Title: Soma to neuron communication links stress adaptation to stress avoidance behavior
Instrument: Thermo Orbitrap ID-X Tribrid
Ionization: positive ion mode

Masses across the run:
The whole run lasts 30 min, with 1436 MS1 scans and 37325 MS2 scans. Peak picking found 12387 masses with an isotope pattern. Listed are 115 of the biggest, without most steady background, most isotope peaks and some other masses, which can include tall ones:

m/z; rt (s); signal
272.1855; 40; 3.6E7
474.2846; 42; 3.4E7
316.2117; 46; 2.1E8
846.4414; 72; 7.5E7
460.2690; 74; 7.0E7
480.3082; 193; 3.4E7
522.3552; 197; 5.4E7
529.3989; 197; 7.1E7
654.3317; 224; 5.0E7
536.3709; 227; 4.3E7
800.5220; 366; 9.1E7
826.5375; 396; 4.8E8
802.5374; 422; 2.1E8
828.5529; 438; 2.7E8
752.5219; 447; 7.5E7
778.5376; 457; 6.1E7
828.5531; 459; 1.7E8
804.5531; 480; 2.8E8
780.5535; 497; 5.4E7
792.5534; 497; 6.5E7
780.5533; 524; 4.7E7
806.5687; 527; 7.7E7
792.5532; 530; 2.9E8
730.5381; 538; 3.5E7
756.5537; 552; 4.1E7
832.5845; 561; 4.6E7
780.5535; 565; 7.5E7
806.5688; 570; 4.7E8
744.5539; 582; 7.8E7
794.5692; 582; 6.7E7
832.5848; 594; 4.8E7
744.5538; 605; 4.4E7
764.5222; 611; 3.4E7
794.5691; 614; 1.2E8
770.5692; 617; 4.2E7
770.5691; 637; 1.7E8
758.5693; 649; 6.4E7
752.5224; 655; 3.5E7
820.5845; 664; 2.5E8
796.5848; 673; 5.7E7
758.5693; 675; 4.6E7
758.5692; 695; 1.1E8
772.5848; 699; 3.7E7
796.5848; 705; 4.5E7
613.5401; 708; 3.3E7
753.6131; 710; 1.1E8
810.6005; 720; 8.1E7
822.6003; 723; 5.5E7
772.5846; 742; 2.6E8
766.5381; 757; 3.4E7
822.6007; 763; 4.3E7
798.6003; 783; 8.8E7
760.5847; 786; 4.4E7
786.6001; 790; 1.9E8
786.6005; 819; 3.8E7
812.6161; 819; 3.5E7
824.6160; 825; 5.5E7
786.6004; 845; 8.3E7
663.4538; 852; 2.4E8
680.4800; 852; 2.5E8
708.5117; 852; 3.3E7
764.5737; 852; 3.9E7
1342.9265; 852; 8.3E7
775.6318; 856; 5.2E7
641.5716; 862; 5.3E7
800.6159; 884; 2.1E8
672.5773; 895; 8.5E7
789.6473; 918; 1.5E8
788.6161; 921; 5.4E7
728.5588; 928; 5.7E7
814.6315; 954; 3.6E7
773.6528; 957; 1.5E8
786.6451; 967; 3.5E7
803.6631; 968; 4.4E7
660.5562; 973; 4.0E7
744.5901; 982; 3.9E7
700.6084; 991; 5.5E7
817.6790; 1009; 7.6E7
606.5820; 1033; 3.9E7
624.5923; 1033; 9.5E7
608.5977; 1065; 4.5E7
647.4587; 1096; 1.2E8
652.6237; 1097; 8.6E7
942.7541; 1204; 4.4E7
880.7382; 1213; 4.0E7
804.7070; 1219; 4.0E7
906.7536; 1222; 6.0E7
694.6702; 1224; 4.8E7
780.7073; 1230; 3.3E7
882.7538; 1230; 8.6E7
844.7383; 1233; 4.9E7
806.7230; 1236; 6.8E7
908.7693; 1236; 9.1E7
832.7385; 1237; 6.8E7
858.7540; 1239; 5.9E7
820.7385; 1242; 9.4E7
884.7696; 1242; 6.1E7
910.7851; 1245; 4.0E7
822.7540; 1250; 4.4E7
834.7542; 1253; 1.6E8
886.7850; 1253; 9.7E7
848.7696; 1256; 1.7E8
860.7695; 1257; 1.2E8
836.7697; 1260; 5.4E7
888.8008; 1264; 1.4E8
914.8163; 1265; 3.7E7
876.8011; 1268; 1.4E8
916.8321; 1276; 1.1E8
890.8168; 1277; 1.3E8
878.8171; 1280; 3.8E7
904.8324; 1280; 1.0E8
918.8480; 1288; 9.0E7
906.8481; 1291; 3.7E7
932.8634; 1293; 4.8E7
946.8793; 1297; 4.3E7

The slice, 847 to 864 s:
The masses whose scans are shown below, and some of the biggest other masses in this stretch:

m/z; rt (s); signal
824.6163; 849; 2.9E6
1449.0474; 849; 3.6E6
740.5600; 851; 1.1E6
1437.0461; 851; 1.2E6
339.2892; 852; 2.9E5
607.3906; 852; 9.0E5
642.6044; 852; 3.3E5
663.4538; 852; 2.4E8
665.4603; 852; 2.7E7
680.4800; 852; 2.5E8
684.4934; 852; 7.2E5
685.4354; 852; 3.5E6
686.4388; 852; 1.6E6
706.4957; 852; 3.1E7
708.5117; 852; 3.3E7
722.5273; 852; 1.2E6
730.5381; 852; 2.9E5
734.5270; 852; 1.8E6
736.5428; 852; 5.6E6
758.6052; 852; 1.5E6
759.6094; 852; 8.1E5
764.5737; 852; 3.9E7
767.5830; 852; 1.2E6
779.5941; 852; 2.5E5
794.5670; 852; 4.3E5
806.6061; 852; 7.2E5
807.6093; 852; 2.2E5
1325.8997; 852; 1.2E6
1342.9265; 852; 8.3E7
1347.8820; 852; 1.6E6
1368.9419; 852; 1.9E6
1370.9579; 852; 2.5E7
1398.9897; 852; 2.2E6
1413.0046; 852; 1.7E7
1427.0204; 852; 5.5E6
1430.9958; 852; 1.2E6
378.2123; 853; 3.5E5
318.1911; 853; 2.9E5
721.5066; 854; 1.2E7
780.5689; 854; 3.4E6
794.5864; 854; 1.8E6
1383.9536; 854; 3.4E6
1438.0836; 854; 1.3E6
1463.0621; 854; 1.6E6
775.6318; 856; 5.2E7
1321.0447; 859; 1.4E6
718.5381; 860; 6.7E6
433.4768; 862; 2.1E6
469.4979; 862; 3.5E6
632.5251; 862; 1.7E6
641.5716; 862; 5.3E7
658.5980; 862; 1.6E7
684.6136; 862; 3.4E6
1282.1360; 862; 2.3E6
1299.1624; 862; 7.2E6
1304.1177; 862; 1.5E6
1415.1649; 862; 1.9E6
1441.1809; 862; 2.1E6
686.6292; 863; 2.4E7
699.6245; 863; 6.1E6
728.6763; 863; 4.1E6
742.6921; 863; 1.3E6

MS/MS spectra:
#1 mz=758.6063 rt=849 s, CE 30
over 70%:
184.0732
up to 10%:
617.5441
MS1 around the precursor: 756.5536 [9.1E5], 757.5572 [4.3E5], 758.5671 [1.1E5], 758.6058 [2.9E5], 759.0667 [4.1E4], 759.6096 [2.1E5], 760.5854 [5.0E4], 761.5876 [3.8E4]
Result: Tentative composition C43H85NO7P+. Likely class: Glycerophospholipids.
Assigned peaks: 184.0732 C5H15NO4P+

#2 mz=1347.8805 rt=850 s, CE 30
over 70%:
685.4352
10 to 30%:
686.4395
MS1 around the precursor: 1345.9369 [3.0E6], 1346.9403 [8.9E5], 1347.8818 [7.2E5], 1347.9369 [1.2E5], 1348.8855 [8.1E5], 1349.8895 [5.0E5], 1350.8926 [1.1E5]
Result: Tentative composition C84H126NaO8P2+. Another ion of the same compound would help confirm this. Some main peaks are unassigned, so the spectrum may be mixed.

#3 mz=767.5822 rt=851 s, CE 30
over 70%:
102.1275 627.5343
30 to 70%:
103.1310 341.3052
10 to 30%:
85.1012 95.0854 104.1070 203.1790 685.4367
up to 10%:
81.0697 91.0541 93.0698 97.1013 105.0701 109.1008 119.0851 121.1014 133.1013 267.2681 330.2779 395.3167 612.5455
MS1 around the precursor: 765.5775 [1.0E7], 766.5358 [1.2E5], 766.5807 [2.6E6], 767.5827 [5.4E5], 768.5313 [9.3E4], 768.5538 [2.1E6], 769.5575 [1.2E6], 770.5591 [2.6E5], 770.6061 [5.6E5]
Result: Fragments with one fitting formula: 133.1013 C10H13+, 119.0851 C9H11+, 109.1008 C8H13+, 105.0701 C8H9+, 104.1070 C5H14NO+, 102.1275 C6H16N+, 97.1013 C7H13+, 95.0854 C7H11+, 91.0541 C7H7+, 85.1012 C6H13+, 81.0697 C6H9+. Formula: undetermined. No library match.

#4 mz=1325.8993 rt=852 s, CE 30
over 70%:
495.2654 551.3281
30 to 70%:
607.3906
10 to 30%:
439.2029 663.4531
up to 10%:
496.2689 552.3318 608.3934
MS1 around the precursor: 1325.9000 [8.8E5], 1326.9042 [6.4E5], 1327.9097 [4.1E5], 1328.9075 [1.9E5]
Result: Appears at about the same time as scan 2, and together they fit one molecule, C84H126O8P2, as [M+Na]+ there and [M+H]+ here. So this ion is probably C84H127O8P2+.

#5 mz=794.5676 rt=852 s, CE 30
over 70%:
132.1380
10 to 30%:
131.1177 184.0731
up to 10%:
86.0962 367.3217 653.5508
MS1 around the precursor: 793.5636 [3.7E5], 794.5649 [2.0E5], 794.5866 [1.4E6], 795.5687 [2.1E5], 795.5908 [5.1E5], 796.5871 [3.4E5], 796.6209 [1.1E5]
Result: Fragments with one fitting formula: 132.1380 C7H18NO+, 131.1177 C6H15N2O+. Formula: undetermined. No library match. The spectrum may be mixed.

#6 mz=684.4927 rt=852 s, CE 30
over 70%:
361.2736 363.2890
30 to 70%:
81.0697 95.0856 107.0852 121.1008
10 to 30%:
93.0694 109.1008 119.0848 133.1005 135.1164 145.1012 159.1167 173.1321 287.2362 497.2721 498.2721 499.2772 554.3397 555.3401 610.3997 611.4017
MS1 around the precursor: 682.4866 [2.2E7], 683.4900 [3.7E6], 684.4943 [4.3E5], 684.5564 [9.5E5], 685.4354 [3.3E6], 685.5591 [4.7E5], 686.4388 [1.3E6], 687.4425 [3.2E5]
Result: Fragments with one fitting formula: 173.1321 C13H17+, 159.1167 C12H15+, 145.1012 C11H13+, 135.1164 C10H15+, 133.1005 C10H13+, 121.1008 C9H13+, 109.1008 C8H13+, 107.0852 C8H11+, 95.0856 C7H11+, 93.0694 C7H9+, 81.0697 C6H9+. Tentative formulas, best first: C36H72NNaO7P+ 0.33. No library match. The spectrum may be mixed.

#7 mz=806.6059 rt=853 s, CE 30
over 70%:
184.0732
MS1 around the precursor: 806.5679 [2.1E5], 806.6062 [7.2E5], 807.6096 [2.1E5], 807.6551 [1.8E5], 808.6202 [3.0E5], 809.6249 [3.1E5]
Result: Tentative composition C45H86NNaO7P+. Another ion of the same compound would help confirm this.

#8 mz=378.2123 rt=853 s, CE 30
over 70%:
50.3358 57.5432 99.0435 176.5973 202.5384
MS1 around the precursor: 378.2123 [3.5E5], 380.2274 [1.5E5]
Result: Tentative composition C17H32NO8+. A better scan would help confirm this. Some main peaks are unassigned, so the spectrum may be mixed.

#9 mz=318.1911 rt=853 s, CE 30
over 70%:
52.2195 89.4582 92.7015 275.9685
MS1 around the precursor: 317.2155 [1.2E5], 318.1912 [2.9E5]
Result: Tentative composition C15H28NO6+. A better scan would help confirm this. Some main peaks are unassigned, so the spectrum may be mixed.

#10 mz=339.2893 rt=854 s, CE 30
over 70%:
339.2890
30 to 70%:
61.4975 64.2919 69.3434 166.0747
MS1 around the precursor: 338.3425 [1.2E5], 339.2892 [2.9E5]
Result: The ion is C21H39O3+. A better scan would help confirm this. Some main peaks are unassigned, so the spectrum may be mixed.

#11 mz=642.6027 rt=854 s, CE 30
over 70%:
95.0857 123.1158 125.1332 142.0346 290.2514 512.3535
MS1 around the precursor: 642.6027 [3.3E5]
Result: Tentative composition C39H80NO5+. Some main peaks are unassigned, so the spectrum may be mixed.

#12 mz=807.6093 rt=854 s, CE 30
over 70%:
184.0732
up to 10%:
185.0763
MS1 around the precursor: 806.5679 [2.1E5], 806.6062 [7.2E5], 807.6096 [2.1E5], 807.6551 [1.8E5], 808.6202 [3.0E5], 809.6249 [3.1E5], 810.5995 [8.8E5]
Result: Tentative composition C47H85NO7P+.

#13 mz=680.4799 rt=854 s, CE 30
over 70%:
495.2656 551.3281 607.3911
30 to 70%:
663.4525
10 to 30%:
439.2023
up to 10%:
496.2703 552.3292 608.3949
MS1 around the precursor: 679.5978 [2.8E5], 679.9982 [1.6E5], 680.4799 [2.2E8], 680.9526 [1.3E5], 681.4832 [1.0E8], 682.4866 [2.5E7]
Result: Likely Tris(2,4-di-tert-butylphenyl)phosphate, CC(C)(C)c1ccc(OP(=O)(Oc2ccc(C(C)(C)C)cc2C(C)(C)C)Oc2ccc(C(C)(C)C)cc2C(C)(C)C)c(C(C)(C)C)c1 (C42H63O4P, [M+NH4]+).
Assigned peaks: 439.2023 C26H32O4P+ | 495.2656 C30H40O4P+ | 551.3281 C34H48O4P+ | 607.3911 C38H56O4P+ | 663.4525 C42H64O4P+
Ranked candidates for C42H63O4P [M+NH4]+: 70% Tris(2,4-di-tert-butylphenyl)phosphate, CC(C)(C)c1ccc(OP(=O)(Oc2ccc(C(C)(C)C)cc2C(C)(C)C)Oc2ccc(C(C)(C)C)cc2C(C)(C)C)c(C(C)(C)C)c1 | 4% tris(3,5-ditert-butylphenyl) phosphate, CC(C)(C)c1cc(OP(=O)(Oc2cc(C(C)(C)C)cc(C(C)(C)C)c2)Oc2cc(C(C)(C)C)cc(C(C)(C)C)c2)cc(C(C)(C)C)c1 | 26% none of these

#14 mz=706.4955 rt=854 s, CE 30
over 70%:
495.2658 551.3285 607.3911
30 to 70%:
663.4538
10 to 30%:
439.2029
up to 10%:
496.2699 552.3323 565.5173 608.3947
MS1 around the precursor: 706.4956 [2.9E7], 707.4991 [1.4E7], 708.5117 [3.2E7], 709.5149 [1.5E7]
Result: Tentative formulas, best first: C44H69NO4P+ 0.46. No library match.

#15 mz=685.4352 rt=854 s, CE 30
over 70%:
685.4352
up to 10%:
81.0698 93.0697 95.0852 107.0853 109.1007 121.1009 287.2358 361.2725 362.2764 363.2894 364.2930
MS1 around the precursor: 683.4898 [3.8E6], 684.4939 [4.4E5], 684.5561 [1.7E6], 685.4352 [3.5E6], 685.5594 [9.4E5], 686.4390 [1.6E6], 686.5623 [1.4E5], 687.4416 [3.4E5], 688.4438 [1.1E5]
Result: Comes out with scan 13, and the two masses fit one molecule, C42H63O4P, as [M+NH4]+ there and [M+Na]+ here. That would make the ion C42H63NaO4P+.
Assigned peaks: 81.0698 C6H9+ | 93.0697 C7H9+ | 95.0852 C7H11+ | 107.0853 C8H11+ | 109.1007 C8H13+ | 121.1009 C9H13+ | 287.2358 C20H31O+ | 685.4352 C42H63NaO4P+ (precursor)

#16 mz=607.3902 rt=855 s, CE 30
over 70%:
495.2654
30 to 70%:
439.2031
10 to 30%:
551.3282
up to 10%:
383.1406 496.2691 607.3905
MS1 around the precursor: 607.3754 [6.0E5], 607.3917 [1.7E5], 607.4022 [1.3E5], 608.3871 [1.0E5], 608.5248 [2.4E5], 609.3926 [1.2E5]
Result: Elutes with scan 13, whose fragments include this mass, so it may be a piece broken off in the ion source. From this scan alone: Ion C38H56O4P+, likely [M+H]+ of C38H55O4P; structure open. The spectrum may be mixed.
Assigned peaks: 383.1406 C22H24O4P+ | 439.2031 C26H32O4P+ | 495.2654 C30H40O4P+ | 551.3282 C34H48O4P+ | 607.3905 C38H56O4P+ (precursor)
Ranked candidates for C38H55O4P [M+H]+: 16% CC(C)(C)c1ccc(OP(=O)(Oc2ccc(C(C)(C)C)cc2C(C)(C)C)Oc2ccc(C(C)(C)C)cc2C(C)(C)C)cc1 (in silico) | 4% (2-tert-butylphenyl) bis(2,4-ditert-butylphenyl) phosphate, CC(C)(C)c1ccc(OP(=O)(Oc2ccccc2C(C)(C)C)Oc2ccc(C(C)(C)C)cc2C(C)(C)C)c(C(C)(C)C)c1 | 80% none of these

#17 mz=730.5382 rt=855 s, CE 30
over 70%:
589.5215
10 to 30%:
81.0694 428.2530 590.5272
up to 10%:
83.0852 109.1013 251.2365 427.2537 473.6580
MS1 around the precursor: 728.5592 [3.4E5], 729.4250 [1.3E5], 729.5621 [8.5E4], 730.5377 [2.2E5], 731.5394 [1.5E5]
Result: The ion is C40H77NO8P+.

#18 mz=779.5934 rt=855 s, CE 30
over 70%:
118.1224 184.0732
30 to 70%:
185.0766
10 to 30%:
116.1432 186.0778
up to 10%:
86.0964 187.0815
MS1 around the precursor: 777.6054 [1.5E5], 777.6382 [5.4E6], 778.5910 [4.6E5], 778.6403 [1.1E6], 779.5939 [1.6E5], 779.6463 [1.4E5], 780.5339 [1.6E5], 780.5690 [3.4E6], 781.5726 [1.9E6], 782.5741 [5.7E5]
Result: Fragments with one fitting formula: 118.1224 C6H16NO+, 116.1432 C7H18N+, 86.0964 C5H12N+. Formula: undetermined. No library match.

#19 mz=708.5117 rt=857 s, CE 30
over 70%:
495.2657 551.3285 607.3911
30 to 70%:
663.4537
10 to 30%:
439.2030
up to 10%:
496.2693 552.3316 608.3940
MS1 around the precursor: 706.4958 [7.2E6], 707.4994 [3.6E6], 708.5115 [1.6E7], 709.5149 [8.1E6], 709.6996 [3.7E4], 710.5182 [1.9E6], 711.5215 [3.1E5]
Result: Losses from the precursor: C2H7N to 663.4537. Tentative formulas, best first: C44H71NO4P+ 0.44. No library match.

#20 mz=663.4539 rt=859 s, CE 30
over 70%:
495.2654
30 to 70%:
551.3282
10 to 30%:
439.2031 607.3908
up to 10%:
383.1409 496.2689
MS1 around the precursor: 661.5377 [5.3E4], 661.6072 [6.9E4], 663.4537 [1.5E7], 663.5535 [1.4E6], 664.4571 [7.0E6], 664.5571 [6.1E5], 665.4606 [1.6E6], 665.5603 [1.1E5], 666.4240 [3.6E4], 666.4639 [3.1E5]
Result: Appears at about the same time as scan 13, and together they fit one molecule, C42H63O4P, as [M+NH4]+ there and [M+H]+ here. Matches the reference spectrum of Tris(2,4-di-tert-butylphenyl)phosphate. Formula C42H63O4P, ion [M+H]+, structure c1cc(OP(=O)(Oc2ccc(C(C)(C)C)cc2C(C)(C)C)Oc2ccc(C(C)(C)C)cc2C(C)(C)C)c(C(C)(C)C)cc1C(C)(C)C.
Assigned peaks: 383.1409 C22H24O4P+ | 439.2031 C26H32O4P+ | 495.2654 C30H40O4P+ | 551.3282 C34H48O4P+ | 607.3908 C38H56O4P+

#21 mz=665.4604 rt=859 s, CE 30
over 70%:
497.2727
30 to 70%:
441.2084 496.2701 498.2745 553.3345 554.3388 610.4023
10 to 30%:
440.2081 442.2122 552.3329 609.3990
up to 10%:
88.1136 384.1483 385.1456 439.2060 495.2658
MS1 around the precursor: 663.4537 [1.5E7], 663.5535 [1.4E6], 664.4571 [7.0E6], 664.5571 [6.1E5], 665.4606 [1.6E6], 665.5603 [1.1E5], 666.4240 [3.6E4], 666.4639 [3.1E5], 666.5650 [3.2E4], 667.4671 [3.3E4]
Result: Tentative composition C42H64O4P+. The selected precursor is its M+2 isotope peak.

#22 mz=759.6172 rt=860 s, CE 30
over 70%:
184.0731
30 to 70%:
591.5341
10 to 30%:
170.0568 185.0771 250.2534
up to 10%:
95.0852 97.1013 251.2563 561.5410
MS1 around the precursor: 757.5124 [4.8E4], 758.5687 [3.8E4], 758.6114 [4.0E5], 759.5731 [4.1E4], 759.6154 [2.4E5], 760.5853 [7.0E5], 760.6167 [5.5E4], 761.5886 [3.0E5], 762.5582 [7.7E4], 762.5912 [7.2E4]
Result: Fragments with one fitting formula: 97.1013 C7H13+, 95.0852 C7H11+. Formula: undetermined. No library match.

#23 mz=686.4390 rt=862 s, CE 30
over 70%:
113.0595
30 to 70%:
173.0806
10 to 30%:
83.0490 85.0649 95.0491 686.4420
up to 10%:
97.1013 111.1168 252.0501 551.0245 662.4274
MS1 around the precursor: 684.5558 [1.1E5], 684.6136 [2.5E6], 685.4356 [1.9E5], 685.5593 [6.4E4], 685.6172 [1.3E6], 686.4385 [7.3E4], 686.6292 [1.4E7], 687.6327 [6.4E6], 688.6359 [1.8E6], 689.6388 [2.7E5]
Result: Fragments with one fitting formula: 173.0806 C8H13O4+, 113.0595 C6H9O2+, 111.1168 C8H15+, 97.1013 C7H13+, 95.0491 C6H7O+, 85.0649 C5H9O+, 83.0490 C5H7O+. Tentative formulas, best first: C41H61NNaO6+ 0.08. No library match. The spectrum may be mixed.

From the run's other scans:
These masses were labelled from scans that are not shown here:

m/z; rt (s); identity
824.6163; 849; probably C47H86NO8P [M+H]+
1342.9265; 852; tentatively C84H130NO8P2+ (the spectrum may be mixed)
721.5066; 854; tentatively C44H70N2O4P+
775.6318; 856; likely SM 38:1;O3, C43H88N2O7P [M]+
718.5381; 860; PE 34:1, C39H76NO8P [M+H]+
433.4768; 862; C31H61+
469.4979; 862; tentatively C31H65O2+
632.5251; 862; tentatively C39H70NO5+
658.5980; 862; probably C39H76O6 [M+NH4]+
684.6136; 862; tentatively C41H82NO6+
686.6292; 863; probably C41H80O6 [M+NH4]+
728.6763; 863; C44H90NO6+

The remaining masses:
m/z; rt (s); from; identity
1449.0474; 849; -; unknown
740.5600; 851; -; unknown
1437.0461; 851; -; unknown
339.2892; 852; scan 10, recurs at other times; probably C21H39O3+ (the spectrum may be mixed) (perhaps background, or a peak's tail)
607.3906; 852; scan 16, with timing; C38H56O4P+, probably an in-source fragment of the molecule that gives 680.4800 (likely Tris(2,4-di-tert-butylphenyl)phosphate), usually a lab contaminant
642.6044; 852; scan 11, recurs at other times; tentatively C39H80NO5+ (the spectrum may be mixed) (perhaps background, or a peak's tail)
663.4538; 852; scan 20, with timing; probably [M+H]+ of the molecule that gives 680.4800 (likely Tris(2,4-di-tert-butylphenyl)phosphate), usually a lab contaminant
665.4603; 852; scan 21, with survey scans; probably an isotope peak of 663.4538
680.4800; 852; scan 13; likely Tris(2,4-di-tert-butylphenyl)phosphate, C42H63O4P [M+NH4]+, usually a lab contaminant
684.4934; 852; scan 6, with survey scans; probably an isotope peak of 680.4800
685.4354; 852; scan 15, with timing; probably [M+Na]+ of the molecule that gives 680.4800 (likely Tris(2,4-di-tert-butylphenyl)phosphate), usually a lab contaminant
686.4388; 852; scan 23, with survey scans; probably an isotope peak of 685.4354
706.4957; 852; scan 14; unknown
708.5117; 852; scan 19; unknown
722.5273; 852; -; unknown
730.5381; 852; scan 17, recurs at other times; probably C40H77NO8P+ (perhaps background, or a peak's tail)
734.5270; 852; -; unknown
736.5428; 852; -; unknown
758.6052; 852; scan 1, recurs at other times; tentatively C43H85NO7P+ (perhaps background, or a peak's tail)
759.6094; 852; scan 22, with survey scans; probably an isotope peak of 758.6052
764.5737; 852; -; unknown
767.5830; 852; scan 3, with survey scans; probably an isotope peak of 764.5737
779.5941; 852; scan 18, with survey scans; probably an isotope peak of 778.5906
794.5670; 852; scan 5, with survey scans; probably an isotope peak of 793.5643
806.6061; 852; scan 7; tentatively C45H86NNaO7P+
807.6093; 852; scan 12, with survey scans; probably an isotope peak of 806.6061
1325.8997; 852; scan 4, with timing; probably [2M+H]+ of the molecule that gives 680.4800 (likely Tris(2,4-di-tert-butylphenyl)phosphate), usually a lab contaminant
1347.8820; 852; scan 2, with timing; probably [2M+Na]+ of the molecule that gives 680.4800 (likely Tris(2,4-di-tert-butylphenyl)phosphate), usually a lab contaminant
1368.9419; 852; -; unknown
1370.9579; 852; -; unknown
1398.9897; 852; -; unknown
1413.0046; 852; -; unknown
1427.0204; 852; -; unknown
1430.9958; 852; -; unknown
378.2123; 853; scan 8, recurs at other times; tentatively C17H32NO8+ (the spectrum may be mixed) (perhaps background, or a peak's tail)
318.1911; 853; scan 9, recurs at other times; tentatively C15H28NO6+ (the spectrum may be mixed) (perhaps background, or a peak's tail)
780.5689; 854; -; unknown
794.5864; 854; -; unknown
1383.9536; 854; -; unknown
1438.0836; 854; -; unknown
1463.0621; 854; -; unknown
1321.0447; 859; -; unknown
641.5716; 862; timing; probably [M+H]+ of the molecule that gives 658.5980 (C39H76O6)
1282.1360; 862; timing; probably [2M+H]+ of the molecule that gives 658.5980 (C39H76O6)
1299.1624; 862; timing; probably [2M+NH4]+ of the molecule that gives 658.5980 (C39H76O6)
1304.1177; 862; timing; probably [2M+Na]+ of the molecule that gives 658.5980 (C39H76O6)
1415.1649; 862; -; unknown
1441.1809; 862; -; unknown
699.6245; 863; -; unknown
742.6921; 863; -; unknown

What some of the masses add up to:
- At 852 s, 6 masses probably come from one molecule, likely Tris(2,4-di-tert-butylphenyl)phosphate (C42H63O4P), usually a lab contaminant: 680.4800 [M+NH4]+, 663.4538 [M+H]+, 685.4354 [M+Na]+, 1325.8997 [2M+H]+, 1347.8820 [2M+Na]+ and 607.3906 fragment.
- At 862 s, 5 masses probably come from one molecule, C39H76O6: 658.5980 [M+NH4]+, 641.5716 [M+H]+, 1282.1360 [2M+H]+, 1304.1177 [2M+Na]+ and 1299.1624 [2M+NH4]+.